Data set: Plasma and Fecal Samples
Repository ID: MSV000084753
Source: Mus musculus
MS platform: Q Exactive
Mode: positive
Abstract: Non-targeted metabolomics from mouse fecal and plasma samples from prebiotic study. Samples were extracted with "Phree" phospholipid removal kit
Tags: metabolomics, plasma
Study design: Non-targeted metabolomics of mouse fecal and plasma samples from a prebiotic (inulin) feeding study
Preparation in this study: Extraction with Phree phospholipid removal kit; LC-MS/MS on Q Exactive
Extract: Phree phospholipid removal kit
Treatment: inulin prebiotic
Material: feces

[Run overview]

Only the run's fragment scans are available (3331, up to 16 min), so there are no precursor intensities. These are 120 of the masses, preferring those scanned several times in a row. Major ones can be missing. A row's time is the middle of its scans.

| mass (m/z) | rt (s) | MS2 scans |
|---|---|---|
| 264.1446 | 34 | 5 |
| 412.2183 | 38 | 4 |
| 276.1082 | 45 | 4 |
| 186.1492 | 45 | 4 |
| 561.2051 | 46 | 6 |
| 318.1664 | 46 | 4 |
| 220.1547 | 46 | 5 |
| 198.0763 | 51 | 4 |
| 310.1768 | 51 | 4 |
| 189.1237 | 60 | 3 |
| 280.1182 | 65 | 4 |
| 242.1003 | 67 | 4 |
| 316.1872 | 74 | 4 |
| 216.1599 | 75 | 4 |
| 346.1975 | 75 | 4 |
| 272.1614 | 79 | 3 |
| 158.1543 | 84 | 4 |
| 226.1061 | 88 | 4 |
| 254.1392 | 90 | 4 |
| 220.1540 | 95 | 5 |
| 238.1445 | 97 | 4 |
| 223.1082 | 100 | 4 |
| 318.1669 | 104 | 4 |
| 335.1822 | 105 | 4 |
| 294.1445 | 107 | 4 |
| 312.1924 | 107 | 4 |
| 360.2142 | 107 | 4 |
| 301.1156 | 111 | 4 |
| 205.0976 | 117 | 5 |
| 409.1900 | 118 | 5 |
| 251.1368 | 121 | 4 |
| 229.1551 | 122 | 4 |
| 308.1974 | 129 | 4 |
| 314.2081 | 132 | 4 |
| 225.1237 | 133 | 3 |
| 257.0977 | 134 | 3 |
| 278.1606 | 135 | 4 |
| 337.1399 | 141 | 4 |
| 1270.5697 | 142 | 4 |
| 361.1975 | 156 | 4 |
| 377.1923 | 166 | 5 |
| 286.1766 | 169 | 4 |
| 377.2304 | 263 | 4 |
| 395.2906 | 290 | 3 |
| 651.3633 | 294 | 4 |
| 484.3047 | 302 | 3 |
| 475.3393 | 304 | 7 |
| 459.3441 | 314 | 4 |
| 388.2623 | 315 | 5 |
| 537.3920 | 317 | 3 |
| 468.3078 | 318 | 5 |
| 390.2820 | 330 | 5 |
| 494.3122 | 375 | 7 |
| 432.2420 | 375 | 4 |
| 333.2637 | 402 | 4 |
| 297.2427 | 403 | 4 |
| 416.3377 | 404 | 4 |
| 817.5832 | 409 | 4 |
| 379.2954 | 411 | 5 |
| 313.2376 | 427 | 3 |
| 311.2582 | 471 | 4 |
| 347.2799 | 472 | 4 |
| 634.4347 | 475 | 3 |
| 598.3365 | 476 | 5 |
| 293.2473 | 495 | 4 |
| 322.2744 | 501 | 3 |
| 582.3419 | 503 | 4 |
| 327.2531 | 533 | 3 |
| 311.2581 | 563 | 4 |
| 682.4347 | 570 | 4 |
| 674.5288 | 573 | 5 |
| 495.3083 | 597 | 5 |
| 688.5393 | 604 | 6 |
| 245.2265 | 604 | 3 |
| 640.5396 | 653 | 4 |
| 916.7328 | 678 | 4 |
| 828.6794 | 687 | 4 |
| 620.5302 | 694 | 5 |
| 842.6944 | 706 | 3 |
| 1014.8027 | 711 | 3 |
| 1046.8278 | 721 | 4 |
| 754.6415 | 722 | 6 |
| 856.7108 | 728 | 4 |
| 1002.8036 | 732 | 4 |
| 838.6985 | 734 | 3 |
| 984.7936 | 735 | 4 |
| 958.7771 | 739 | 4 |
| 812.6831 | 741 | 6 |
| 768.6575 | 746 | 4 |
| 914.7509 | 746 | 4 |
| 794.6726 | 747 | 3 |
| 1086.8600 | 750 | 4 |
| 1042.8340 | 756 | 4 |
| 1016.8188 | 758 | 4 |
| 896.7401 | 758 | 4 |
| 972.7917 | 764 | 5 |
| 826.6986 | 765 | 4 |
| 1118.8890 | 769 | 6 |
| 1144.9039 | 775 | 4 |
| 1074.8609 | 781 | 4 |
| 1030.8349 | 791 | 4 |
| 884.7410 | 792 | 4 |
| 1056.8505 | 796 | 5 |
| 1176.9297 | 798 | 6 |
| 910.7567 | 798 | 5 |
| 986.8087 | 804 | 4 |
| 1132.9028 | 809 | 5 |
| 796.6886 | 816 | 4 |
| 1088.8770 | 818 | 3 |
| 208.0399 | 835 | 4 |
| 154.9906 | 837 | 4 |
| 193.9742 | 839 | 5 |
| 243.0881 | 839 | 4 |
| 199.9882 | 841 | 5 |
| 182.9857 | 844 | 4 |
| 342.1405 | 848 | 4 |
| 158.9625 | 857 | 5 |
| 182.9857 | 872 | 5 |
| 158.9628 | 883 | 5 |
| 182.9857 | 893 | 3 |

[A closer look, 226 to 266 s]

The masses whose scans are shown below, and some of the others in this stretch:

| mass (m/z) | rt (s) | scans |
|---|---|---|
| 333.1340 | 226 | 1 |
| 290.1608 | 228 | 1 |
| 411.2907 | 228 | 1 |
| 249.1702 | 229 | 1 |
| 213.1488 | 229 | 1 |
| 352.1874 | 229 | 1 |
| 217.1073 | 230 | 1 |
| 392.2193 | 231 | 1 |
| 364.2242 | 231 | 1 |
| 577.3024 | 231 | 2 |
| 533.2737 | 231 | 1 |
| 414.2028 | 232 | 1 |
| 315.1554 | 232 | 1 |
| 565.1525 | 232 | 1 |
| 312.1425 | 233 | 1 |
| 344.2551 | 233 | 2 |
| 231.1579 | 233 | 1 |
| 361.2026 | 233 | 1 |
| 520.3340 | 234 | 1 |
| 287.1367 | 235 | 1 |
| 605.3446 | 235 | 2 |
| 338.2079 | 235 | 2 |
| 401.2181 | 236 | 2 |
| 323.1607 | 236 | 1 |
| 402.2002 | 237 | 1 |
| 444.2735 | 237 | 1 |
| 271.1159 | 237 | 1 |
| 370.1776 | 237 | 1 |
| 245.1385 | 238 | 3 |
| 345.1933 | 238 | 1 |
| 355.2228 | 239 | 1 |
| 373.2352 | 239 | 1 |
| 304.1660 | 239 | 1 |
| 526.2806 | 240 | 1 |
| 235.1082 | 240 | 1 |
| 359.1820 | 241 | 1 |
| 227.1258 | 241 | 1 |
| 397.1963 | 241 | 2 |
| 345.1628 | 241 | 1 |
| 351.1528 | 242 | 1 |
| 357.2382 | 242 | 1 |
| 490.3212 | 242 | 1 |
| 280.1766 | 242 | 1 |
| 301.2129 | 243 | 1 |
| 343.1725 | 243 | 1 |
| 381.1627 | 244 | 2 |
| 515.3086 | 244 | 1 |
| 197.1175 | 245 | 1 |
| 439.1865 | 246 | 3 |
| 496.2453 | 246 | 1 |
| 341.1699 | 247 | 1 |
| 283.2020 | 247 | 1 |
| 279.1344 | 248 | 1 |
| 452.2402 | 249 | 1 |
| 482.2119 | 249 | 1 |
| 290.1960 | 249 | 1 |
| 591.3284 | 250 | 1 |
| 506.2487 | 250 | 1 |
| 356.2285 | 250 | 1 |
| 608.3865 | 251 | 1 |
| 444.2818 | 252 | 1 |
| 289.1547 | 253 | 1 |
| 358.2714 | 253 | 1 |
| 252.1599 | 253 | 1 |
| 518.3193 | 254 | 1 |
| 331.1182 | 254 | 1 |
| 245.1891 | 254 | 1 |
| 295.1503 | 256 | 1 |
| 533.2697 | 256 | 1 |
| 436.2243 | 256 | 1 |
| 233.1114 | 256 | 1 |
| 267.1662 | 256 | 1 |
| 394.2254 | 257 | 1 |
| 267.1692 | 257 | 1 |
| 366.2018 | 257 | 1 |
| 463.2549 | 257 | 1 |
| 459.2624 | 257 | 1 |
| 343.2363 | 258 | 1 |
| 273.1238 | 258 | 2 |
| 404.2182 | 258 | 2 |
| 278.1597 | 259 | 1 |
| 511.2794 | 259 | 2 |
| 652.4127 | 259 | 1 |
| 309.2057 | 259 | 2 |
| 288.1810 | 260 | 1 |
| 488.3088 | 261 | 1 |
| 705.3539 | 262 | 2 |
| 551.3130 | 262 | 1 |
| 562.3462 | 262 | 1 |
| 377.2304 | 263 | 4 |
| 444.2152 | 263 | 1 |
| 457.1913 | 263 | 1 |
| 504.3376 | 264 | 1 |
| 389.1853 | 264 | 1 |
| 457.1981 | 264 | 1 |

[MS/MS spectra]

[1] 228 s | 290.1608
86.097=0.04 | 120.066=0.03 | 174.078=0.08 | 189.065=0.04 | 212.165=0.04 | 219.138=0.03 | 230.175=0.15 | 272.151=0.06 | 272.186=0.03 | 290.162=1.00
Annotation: Ion formula probably C13H24NO6+. The call may need more than this one scan.
Peaks:
  290.162: C13H24NO6+ precursor
  272.151: C13H22NO5+ loss of H2O
  212.165: C12H22NO2+ loss of CH2O4
  120.066: C4H10NO3+
  86.097: C5H12N+

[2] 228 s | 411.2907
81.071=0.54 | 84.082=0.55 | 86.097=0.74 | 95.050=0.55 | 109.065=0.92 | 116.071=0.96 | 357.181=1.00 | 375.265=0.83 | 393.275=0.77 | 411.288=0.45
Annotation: Small ions: 116.071 C5H10NO2+, 109.065 C7H9O+, 95.050 C6H7O+, 86.097 C5H12N+, 84.082 C5H10N+, 81.071 C6H9+.

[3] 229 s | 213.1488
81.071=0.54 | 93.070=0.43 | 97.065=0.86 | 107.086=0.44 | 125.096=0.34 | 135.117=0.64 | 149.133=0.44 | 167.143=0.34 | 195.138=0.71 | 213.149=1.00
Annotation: Losses from the precursor: H2O to 195.138, CH2O2 to 167.143, CH2O2 + H2O to 149.133. Small ions: 149.133 C11H17+, 135.117 C10H15+, 125.096 C8H13O+, 107.086 C8H11+, 97.065 C6H9O+, 93.070 C7H9+, 81.071 C6H9+.

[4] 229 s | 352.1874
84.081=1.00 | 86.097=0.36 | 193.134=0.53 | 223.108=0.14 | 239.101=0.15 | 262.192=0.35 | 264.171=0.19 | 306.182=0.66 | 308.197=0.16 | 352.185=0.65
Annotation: Tentative formulas, best first: C17H26N3O5+, score 0.89. If right, neutral C17H25N3O5, [M+H]+. Under C17H26N3O5+: peaks explained: 308.197 C16H26N3O3+, 306.182 C16H24N3O3+, 264.171 C14H22N3O2+, 262.192 C15H24N3O+, 223.108 C11H15N2O3+, 193.134 C11H17N2O+, 86.097 C5H12N+, 84.081 C5H10N+. Losses from the precursor: CO2 to 308.197, CH2O2 to 306.182.

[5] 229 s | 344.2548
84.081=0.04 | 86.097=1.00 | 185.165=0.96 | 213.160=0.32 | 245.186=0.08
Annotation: Tentatively Val-Leu-Ile, CCC(C)C(NC(=O)C(CC(C)C)NC(=O)C(N)C(C)C)C(=O)O or a related isomer (C17H33N3O4, [M+H]+).
Peaks:
  245.186: C12H25N2O3+ loss of C5H9NO
  213.160: C11H21N2O2+
  185.165: C10H21N2O+
  86.097: C5H12N+

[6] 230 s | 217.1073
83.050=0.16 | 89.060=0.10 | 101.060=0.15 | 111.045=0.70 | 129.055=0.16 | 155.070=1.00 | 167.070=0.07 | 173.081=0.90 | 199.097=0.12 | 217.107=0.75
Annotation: Tentatively Lactone G (AA-DEG), O=C1CCCCC(=O)OCCOCCO1 (C10H16O5, [M+H]+).
Peaks:
  217.107: C10H17O5+ precursor
  199.097: C10H15O4+ loss of H2O
  173.081: C8H13O4+ loss of C2H4O
  167.070: C9H11O3+
  155.070: C8H11O3+ loss of C2H6O2
  129.055: C6H9O3+ loss of C4H8O2
  111.045: C6H7O2+
  101.060: C5H9O2+
  89.060: C4H9O2+
  83.050: C5H7O+
Chance of each structure for C10H16O5 [M+H]+:
  Lactone G (AA-DEG), O=C1CCCCC(=O)OCCOCCO1 (0.61)
  not listed (0.39)

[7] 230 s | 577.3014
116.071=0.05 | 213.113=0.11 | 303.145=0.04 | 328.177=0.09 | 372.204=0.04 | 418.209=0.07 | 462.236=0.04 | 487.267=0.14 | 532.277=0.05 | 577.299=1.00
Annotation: Small ions: 116.071 C5H10NO2+.

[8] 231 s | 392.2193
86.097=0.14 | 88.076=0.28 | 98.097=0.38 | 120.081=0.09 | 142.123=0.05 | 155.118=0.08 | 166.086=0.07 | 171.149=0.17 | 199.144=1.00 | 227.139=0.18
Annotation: Ion formula probably C20H30N3O5+.
Peaks:
  227.139: C11H19N2O3+
  199.144: C10H19N2O2+
  171.149: C9H19N2O+
  166.086: C9H12NO2+
  155.118: C8H15N2O+
  142.123: C8H16NO+
  120.081: C8H10N+
  98.097: C6H12N+
  88.076: C4H10NO+
  86.097: C5H12N+

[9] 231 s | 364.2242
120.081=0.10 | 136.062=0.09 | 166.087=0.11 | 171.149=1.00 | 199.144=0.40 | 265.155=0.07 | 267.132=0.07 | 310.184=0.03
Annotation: [M+H]+ of C19H29N3O4; probably Val-Val-Phe, CC(C)C(N)C(=O)NC(C(=O)NC(Cc1ccccc1)C(=O)O)C(C)C or a near isomer. Class: Polypeptides.
Peaks:
  265.155: C14H21N2O3+ loss of C5H9NO
  199.144: C10H19N2O2+
  171.149: C9H19N2O+
  166.087: C9H12NO2+
  120.081: C8H10N+

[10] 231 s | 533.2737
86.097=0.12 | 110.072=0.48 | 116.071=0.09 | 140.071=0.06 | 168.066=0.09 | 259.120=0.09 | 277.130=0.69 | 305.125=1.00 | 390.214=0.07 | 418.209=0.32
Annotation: Small ions: 116.071 C5H10NO2+, 86.097 C5H12N+.

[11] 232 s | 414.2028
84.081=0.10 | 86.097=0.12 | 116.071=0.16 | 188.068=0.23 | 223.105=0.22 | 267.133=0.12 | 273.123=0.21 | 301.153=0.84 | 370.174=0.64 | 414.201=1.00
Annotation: Small ions: 116.071 C5H10NO2+, 86.097 C5H12N+, 84.081 C5H10N+.

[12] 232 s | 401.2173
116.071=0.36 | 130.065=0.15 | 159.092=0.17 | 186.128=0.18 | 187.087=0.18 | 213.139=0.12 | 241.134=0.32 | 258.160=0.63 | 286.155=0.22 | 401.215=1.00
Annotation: Small ions: 159.092 C10H11N2+, 130.065 C9H8N+, 116.071 C5H10NO2+.

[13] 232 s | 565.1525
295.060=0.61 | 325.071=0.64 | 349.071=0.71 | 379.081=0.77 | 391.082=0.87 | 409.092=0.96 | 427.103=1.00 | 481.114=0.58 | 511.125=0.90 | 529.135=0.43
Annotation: Not annotated.

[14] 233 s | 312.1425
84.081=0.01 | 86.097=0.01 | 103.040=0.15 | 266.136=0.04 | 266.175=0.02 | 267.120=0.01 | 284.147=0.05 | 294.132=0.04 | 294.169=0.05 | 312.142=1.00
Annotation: Tentative formulas, best first: C13H23NNaO6+, score 0.50. If right, neutral C13H23NO6, [M+Na]+. Under C13H23NNaO6+: fragment formulas: 294.132 C13H21NNaO5+, 284.147 C12H23NNaO5+, 267.120 C12H20NaO5+, 266.136 C12H21NNaO4+, 103.040 C4H7O3+, 86.097 C5H12N+, 84.081 C5H10N+. Losses from the precursor: H2O to 294.132, CO to 284.147, CH2O2 to 266.136.

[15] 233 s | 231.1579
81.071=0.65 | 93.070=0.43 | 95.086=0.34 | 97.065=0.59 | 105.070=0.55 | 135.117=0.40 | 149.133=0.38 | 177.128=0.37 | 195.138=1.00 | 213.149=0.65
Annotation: Losses from the precursor: H2O to 213.149, 3 H2O to 177.128. Small ions: 97.065 C6H9O+, 95.086 C7H11+, 81.071 C6H9+.

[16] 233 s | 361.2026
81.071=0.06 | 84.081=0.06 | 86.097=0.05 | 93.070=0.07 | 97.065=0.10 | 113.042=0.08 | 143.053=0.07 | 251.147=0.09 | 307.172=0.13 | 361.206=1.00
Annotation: Losses from the precursor: 3 H2O to 307.172. Small ions: 97.065 C6H9O+, 93.070 C7H9+, 86.097 C5H12N+, 84.081 C5H10N+, 81.071 C6H9+.

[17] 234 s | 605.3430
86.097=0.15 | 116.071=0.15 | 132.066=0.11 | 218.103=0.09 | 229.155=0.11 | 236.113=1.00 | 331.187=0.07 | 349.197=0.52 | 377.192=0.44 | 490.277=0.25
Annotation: Small ions: 132.066 C5H10NO3+, 116.071 C5H10NO2+, 86.097 C5H12N+.

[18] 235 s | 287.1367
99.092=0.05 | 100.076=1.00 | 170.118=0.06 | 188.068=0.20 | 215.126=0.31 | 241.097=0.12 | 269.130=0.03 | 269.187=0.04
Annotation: Small ions: 100.076 C5H10NO+, 99.092 C5H11N2+.

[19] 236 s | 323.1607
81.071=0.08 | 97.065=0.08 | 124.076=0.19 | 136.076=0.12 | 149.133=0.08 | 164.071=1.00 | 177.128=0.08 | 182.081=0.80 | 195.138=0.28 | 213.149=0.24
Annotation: Ion formula probably C16H23N2O5+. A better scan would help confirm this.
Peaks:
  213.149: C12H21O3+
  195.138: C12H19O2+
  182.081: C9H12NO3+
  177.128: C12H17O+
  164.071: C9H10NO2+
  149.133: C11H17+
  136.076: C8H10NO+
  124.076: C7H10NO+
  97.065: C6H9O+
  81.071: C6H9+

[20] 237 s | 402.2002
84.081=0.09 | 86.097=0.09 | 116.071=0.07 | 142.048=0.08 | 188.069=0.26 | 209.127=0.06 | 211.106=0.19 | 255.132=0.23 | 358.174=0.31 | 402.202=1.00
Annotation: Tentatively Ile-Thr-Phe, CCC(C)C(N)C(=O)NC(C(=O)NC(Cc1ccccc1)C(=O)O)C(C)O or a related isomer (C19H29N3O5, [M+Na]+). Class: Polypeptides.
Peaks:
  402.202: C19H29N3NaO5+ precursor
  358.174: C17H25N3NaO4+ loss of C2H4O
  255.132: C10H20N2NaO4+
  211.106: C8H16N2NaO3+
  209.127: C9H18N2NaO2+
  188.069: C9H11NNaO2+
  142.048: C4H9NNaO3+
  116.071: C5H10NO2+
  86.097: C5H12N+
  84.081: C5H10N+

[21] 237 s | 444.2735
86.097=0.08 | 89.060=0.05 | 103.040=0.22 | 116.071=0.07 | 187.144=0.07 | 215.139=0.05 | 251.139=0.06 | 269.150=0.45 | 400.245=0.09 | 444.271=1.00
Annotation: Small ions: 116.071 C5H10NO2+, 103.040 C4H7O3+, 89.060 C4H9O2+, 86.097 C5H12N+.

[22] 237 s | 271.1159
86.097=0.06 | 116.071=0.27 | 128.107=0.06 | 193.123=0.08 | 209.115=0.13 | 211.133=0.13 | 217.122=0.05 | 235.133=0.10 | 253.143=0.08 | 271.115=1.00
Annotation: Small ions: 128.107 C7H14NO+, 116.071 C5H10NO2+, 86.097 C5H12N+.

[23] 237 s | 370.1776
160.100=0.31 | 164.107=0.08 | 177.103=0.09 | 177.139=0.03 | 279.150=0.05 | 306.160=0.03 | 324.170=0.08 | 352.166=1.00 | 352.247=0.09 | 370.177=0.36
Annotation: C20H24N3O4+; most likely C20H23N3O4 as [M+H]+. No structure assigned.
Peaks:
  370.177: C20H24N3O4+ precursor
  352.166: C20H22N3O3+ loss of H2O
  324.170: C19H22N3O2+ loss of CH2O2
  279.150: C18H19N2O+ loss of C2H5NO3
  177.103: C10H13N2O+
  164.107: C10H14NO+
  160.100: C10H12N2+•

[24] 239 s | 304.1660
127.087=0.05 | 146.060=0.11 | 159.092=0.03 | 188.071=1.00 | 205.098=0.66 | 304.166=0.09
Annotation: [M+H]+ of C16H21N3O3; probably Val-trp, CC(C)C(N)C(=O)NC(Cc1c[nH]c2ccccc12)C(=O)O or a near isomer.
Peaks:
  304.166: C16H22N3O3+ precursor
  205.098: C11H13N2O2+ loss of C5H9NO
  188.071: C11H10NO2+
  146.060: C9H8NO+
  127.087: C6H11N2O+
Chance of each structure for C16H21N3O3 [M+H]+:
  Val-trp, CC(C)C(N)C(=O)NC(Cc1c[nH]c2ccccc12)C(=O)O (0.41)
  2-(2-aminopentanoylamino)-3-(1H-indol-3-yl)propanoic acid, CCCC(N)C(=O)NC(Cc1c[nH]c2ccccc12)C(=O)O (0.05)
  NCCCCC(=O)NC(Cc1c[nH]c2ccccc12)C(=O)O (in silico) (0.03)
  not listed (0.51)

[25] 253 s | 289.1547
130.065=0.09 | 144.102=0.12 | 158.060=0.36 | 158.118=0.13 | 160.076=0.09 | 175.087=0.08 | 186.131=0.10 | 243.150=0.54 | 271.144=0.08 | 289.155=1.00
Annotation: C16H21N2O3+; most likely C16H20N2O3 as [M+H]+. No structure assigned. Class: Carboxylic acids and derivatives.
Peaks:
  289.155: C16H21N2O3+ precursor
  271.144: C16H19N2O2+ loss of H2O
  243.150: C15H19N2O+ loss of CH2O2
  175.087: C10H11N2O+
  160.076: C10H10NO+
  158.118: C8H16NO2+
  158.060: C10H8NO+
  144.102: C7H14NO2+
  130.065: C9H8N+

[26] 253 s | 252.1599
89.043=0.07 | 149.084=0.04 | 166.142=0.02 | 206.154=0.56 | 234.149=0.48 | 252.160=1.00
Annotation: C14H22NO3+; most likely C14H21NO3 as [M+H]+. No structure assigned.
Peaks:
  252.160: C14H22NO3+ precursor
  234.149: C14H20NO2+ loss of H2O
  206.154: C13H20NO+ loss of CH2O2
Chance of each structure for C14H21NO3 [M+H]+:
  CC(C)CC(NCCc1ccc(O)cc1)C(=O)O (0.10)
  8-(5-hydroxy-6-methyl-2-pyridinyl)octanoic acid, Cc1nc(CCCCCCCC(=O)O)ccc1O (0.06)
  2-[(2-hydroxy-2-phenylethyl)amino]-4-methylpentanoic acid, CC(C)CC(NCC(O)c1ccccc1)C(=O)O (0.05)
  not listed (0.79)

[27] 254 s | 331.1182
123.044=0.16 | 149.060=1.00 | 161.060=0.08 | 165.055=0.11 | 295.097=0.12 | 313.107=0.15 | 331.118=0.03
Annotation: C18H19O6+; most likely C18H18O6 as [M+H]+. No structure assigned.
Peaks:
  331.118: C18H19O6+ precursor
  313.107: C18H17O5+ loss of H2O
  295.097: C18H15O4+ loss of 2 H2O
  165.055: C9H9O3+
  161.060: C10H9O2+
  149.060: C9H9O2+
  123.044: C7H7O2+
Chance of each structure for C18H18O6 [M+H]+:
  3,4-bis[(3,4-dihydroxyphenyl)methyl]oxolan-2-one, O=C1OCC(Cc2ccc(O)c(O)c2)C1Cc1ccc(O)c(O)c1 (0.13)
  O=C1OCC(Cc2cc(O)cc(O)c2)C1Cc1cc(O)cc(O)c1 (in silico) (0.06)
  not listed (0.81)

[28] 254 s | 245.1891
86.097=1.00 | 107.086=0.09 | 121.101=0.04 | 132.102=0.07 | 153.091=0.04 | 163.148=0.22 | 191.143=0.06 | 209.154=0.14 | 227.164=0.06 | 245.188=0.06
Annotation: Small ions: 163.148 C12H19+, 107.086 C8H11+.

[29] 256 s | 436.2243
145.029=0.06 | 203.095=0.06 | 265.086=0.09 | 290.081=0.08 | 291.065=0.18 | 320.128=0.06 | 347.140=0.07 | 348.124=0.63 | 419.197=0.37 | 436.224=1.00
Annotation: C25H30N3O4+; most likely C25H29N3O4 as [M+H]+. No structure assigned.
Peaks:
  436.224: C25H30N3O4+ precursor
  419.197: C25H27N2O4+ loss of NH3
  348.124: C21H18NO4+ loss of C4H12N2
  347.140: C21H19N2O3+ loss of C4H11NO
  320.128: C20H18NO3+
  291.065: C18H11O4+
  290.081: C18H12NO3+
  265.086: C17H13O3+
  145.029: C9H5O2+
Chance of each structure for C25H29N3O4 [M+H]+:
  Cadabicine, O=C1C=Cc2ccc(O)c(c2)Oc2ccc(cc2)C=CC(=O)NCCCNCCCCN1 (0.28)
  O=C1C=Cc2ccc(cc2)Oc2cc(ccc2O)C=CC(=O)NCCCNCCCCN1 (in silico) (0.08)
  not listed (0.64)

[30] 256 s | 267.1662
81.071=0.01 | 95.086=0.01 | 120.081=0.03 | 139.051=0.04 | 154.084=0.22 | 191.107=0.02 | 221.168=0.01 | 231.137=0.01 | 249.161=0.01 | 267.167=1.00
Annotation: Tentatively Leucylleucine, CC(C)CC(N)C(=O)NC(CC(C)C)C(=O)O or a related isomer (C12H24N2O3, [M+Na]+). Class: Carboxylic acids and derivatives.
Peaks:
  267.167: C12H24N2NaO3+ precursor
  154.084: C6H13NNaO2+
  120.081: C8H10N+
  95.086: C7H11+
  81.071: C6H9+
Chance of each structure for C12H24N2O3 [M+Na]+:
  Leucylleucine, CC(C)CC(N)C(=O)NC(CC(C)C)C(=O)O (0.25)
  H-Ile-Leu-OH, CCC(C)C(N)C(=O)NC(CC(C)C)C(=O)O (0.13)
  Isoleucylisoleucine, CCC(C)C(N)C(=O)NC(C(=O)O)C(C)CC (0.07)
  H-Leu-Ile-OH, CCC(C)C(NC(=O)C(N)CC(C)C)C(=O)O (0.03)
  not listed (0.52)

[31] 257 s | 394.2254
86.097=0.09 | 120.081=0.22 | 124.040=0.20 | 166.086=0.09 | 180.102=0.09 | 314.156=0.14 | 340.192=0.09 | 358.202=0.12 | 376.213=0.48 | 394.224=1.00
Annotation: Ion formula probably C21H32NO6+.
Peaks:
  394.224: C21H32NO6+ precursor
  376.213: C21H30NO5+ loss of H2O
  358.202: C21H28NO4+ loss of 2 H2O
  340.192: C21H26NO3+ loss of 3 H2O
  180.102: C10H14NO2+
  166.086: C9H12NO2+
  124.040: C6H6NO2+
  120.081: C8H10N+
  86.097: C5H12N+

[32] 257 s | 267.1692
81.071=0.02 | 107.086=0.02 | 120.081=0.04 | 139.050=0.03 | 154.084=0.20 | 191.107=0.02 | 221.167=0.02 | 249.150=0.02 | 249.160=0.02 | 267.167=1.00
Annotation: Tentatively Leucylleucine, CC(C)CC(N)C(=O)NC(CC(C)C)C(=O)O or a related isomer (C12H24N2O3, [M+Na]+). Class: Carboxylic acids and derivatives.
Peaks:
  267.167: C12H24N2NaO3+ precursor
  154.084: C6H13NNaO2+
  120.081: C8H10N+
  107.086: C8H11+
  81.071: C6H9+
Chance of each structure for C12H24N2O3 [M+Na]+:
  Leucylleucine, CC(C)CC(N)C(=O)NC(CC(C)C)C(=O)O (0.25)
  H-Ile-Leu-OH, CCC(C)C(N)C(=O)NC(CC(C)C)C(=O)O (0.13)
  Isoleucylisoleucine, CCC(C)C(N)C(=O)NC(C(=O)O)C(C)CC (0.07)
  H-Leu-Ile-OH, CCC(C)C(NC(=O)C(N)CC(C)C)C(=O)O (0.03)
  not listed (0.52)

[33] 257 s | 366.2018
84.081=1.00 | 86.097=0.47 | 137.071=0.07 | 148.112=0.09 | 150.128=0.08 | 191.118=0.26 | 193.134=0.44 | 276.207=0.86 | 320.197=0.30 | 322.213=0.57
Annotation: Ion formula probably C18H28N3O5+. A better scan would help confirm this.
Peaks:
  322.213: C17H28N3O3+ loss of CO2
  320.197: C17H26N3O3+ loss of CH2O2
  276.207: C16H26N3O+ loss of C2H2O4
  193.134: C11H17N2O+
  191.118: C11H15N2O+
  150.128: C10H16N+
  148.112: C10H14N+
  137.071: C7H9N2O+
  86.097: C5H12N+
  84.081: C5H10N+

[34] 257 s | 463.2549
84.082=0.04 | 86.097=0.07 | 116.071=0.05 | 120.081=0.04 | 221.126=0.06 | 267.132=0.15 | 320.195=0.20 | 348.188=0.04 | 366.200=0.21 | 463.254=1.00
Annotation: Small ions: 120.081 C8H10N+, 116.071 C5H10NO2+, 86.097 C5H12N+, 84.082 C5H10N+.

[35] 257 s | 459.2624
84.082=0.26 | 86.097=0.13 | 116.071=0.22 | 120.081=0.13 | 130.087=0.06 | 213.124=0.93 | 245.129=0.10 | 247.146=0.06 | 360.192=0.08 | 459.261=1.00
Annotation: Tentative formulas, best first: C22H40N2O6P+, score 0.08. Small ions: 120.081 C8H10N+, 116.071 C5H10NO2+, 86.097 C5H12N+, 84.082 C5H10N+.

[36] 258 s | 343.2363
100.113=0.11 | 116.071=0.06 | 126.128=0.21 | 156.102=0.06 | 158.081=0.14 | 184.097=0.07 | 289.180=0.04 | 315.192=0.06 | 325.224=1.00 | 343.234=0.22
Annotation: Small ions: 126.128 C8H16N+, 116.071 C5H10NO2+, 100.113 C6H14N+.

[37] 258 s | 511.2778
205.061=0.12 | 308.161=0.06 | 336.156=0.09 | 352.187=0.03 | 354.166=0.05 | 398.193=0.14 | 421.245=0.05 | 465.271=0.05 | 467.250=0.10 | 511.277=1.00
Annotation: Tentative formulas, best first: C24H39N4O8+, score 0.23. Losses from the precursor: CH2O2 to 465.271.

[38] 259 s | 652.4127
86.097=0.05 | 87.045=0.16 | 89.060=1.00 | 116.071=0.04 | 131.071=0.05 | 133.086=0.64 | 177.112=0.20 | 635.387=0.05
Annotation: Ion formula probably C28H62NO15+. Class: Organooxygen compounds.
Peaks:
  635.387: C28H59O15+ loss of NH3
  177.112: C8H17O4+
  133.086: C6H13O3+
  131.071: C6H11O3+
  89.060: C4H9O2+
  87.045: C4H7O2+

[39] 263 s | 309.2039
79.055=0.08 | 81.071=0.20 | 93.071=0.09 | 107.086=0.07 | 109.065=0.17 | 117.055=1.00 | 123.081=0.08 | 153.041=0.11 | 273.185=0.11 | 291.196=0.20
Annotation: Ion formula probably C18H29O4+.
Peaks:
  291.196: C18H27O3+ loss of H2O
  273.185: C18H25O2+ loss of 2 H2O
  123.081: C8H11O+
  117.055: C5H9O3+
  109.065: C7H9O+
  107.086: C8H11+
  93.071: C7H9+
  81.071: C6H9+
  79.055: C6H7+

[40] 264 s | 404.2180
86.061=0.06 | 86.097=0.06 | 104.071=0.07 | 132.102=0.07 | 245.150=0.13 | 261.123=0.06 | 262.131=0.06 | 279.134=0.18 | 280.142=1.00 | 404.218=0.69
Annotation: Tentative formulas, best first: C21H30N3O5+, score 0.72. If right, neutral C21H29N3O5, [M+H]+. Under C21H30N3O5+: fragment formulas: 279.134 C14H19N2O4+, 261.123 C14H17N2O3+, 245.150 C11H21N2O4+, 132.102 C6H14NO2+, 104.071 C4H10NO2+, 86.097 C5H12N+, 86.061 C4H8NO+.

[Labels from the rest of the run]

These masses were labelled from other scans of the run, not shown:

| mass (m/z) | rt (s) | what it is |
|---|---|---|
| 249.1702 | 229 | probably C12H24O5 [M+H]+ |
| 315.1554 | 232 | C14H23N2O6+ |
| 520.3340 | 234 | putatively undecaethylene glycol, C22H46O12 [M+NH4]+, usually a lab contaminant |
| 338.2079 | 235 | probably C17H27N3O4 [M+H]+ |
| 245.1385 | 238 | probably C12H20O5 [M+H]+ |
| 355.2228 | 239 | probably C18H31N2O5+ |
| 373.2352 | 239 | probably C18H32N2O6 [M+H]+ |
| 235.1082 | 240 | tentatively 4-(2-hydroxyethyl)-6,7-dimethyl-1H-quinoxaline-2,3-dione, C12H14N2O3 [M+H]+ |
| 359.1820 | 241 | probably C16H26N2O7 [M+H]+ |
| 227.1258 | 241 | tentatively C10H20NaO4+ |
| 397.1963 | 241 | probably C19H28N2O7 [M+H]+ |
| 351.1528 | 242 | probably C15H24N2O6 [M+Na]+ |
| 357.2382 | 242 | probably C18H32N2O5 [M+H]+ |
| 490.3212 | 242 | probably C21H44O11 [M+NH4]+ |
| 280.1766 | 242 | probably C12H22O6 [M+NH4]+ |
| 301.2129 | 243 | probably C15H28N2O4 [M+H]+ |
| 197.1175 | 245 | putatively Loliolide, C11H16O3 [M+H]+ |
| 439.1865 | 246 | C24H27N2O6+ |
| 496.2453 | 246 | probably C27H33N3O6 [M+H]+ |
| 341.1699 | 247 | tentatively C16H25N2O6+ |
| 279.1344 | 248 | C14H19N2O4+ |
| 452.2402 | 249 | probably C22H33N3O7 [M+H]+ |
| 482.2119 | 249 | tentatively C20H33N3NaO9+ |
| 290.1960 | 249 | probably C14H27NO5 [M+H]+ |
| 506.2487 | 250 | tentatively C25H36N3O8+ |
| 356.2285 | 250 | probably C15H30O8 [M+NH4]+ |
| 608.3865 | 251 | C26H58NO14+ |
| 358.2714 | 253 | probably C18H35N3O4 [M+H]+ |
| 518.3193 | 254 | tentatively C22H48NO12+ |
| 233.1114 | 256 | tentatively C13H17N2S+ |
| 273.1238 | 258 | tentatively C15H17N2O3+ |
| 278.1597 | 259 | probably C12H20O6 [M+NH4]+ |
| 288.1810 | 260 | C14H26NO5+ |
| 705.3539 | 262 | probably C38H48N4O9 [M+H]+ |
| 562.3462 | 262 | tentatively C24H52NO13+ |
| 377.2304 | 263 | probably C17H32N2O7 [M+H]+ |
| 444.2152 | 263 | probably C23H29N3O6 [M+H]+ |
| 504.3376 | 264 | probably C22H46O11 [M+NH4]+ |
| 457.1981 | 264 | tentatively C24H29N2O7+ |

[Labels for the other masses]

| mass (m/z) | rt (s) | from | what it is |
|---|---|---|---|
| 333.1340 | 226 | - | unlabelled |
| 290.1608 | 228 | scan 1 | tentatively C13H24NO6+ |
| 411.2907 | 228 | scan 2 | unlabelled |
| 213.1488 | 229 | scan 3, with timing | probably [M+H-2H2O]+ of the molecule that gives 249.1702 (C12H24O5) |
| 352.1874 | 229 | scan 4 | unlabelled |
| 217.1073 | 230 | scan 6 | tentatively Lactone G (AA-DEG), C10H16O5 [M+H]+, usually a lab contaminant |
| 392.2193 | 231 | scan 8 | tentatively C20H30N3O5+ |
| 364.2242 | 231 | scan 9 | likely Val-Val-Phe or an isomer, C19H29N3O4 [M+H]+ |
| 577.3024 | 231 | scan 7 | unlabelled |
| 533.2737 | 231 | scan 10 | unlabelled |
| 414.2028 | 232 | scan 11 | unlabelled |
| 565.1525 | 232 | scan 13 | unlabelled |
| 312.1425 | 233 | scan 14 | unlabelled |
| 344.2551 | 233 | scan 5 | tentatively Val-Leu-Ile or an isomer, C17H33N3O4 [M+H]+ |
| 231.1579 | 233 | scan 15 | unlabelled |
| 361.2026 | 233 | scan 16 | unlabelled |
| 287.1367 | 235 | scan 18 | unlabelled |
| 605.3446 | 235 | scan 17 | unlabelled |
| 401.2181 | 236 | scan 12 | unlabelled |
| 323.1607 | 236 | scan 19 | tentatively C16H23N2O5+ |
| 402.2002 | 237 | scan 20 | tentatively Ile-Thr-Phe or an isomer, C19H29N3O5 [M+Na]+ |
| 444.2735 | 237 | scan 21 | unlabelled |
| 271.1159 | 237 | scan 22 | unlabelled |
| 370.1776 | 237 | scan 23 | probably C20H23N3O4 [M+H]+ |
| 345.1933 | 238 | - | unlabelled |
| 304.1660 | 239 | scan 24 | likely Val-trp or an isomer, C16H21N3O3 [M+H]+ |
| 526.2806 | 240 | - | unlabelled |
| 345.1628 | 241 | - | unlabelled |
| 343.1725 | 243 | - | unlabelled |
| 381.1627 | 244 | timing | probably [M+Na]+ of the molecule that gives 359.1820 (C16H26N2O7) |
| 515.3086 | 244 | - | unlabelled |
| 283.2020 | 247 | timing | probably [M+H-H2O]+ of the molecule that gives 301.2129 (C15H28N2O4) |
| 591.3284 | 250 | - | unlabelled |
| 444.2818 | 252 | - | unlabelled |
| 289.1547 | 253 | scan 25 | probably C16H20N2O3 [M+H]+ |
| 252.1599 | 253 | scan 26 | probably C14H21NO3 [M+H]+ |
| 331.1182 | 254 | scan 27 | probably C18H18O6 [M+H]+ |
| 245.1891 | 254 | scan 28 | unlabelled |
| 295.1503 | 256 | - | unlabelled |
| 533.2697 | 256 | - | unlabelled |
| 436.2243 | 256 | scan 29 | probably C25H29N3O4 [M+H]+ |
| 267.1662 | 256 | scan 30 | tentatively Leucylleucine or an isomer, C12H24N2O3 [M+Na]+ |
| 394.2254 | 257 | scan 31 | tentatively C21H32NO6+ |
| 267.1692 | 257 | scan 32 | tentatively Leucylleucine or an isomer, C12H24N2O3 [M+Na]+ |
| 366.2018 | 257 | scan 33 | tentatively C18H28N3O5+ |
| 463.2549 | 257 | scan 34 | unlabelled |
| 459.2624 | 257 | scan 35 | unlabelled |
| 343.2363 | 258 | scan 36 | unlabelled |
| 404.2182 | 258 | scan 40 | unlabelled |
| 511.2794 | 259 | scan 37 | unlabelled |
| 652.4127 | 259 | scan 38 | tentatively C28H62NO15+ |
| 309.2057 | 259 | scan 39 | tentatively C18H29O4+ |
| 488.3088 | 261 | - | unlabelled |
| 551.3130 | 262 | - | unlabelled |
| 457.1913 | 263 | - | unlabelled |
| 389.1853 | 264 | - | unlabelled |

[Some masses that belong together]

- At 229 s, 2 masses probably come from one molecule, C12H24O5: 249.1702 [M+H]+ and 213.1488 [M+H-2H2O]+.
- At 241 s, 2 masses probably come from one molecule, C16H26N2O7: 359.1820 [M+H]+ and 381.1627 [M+Na]+.
- At 243 s, 2 masses probably come from one molecule, C15H28N2O4: 301.2129 [M+H]+ and 283.2020 [M+H-H2O]+.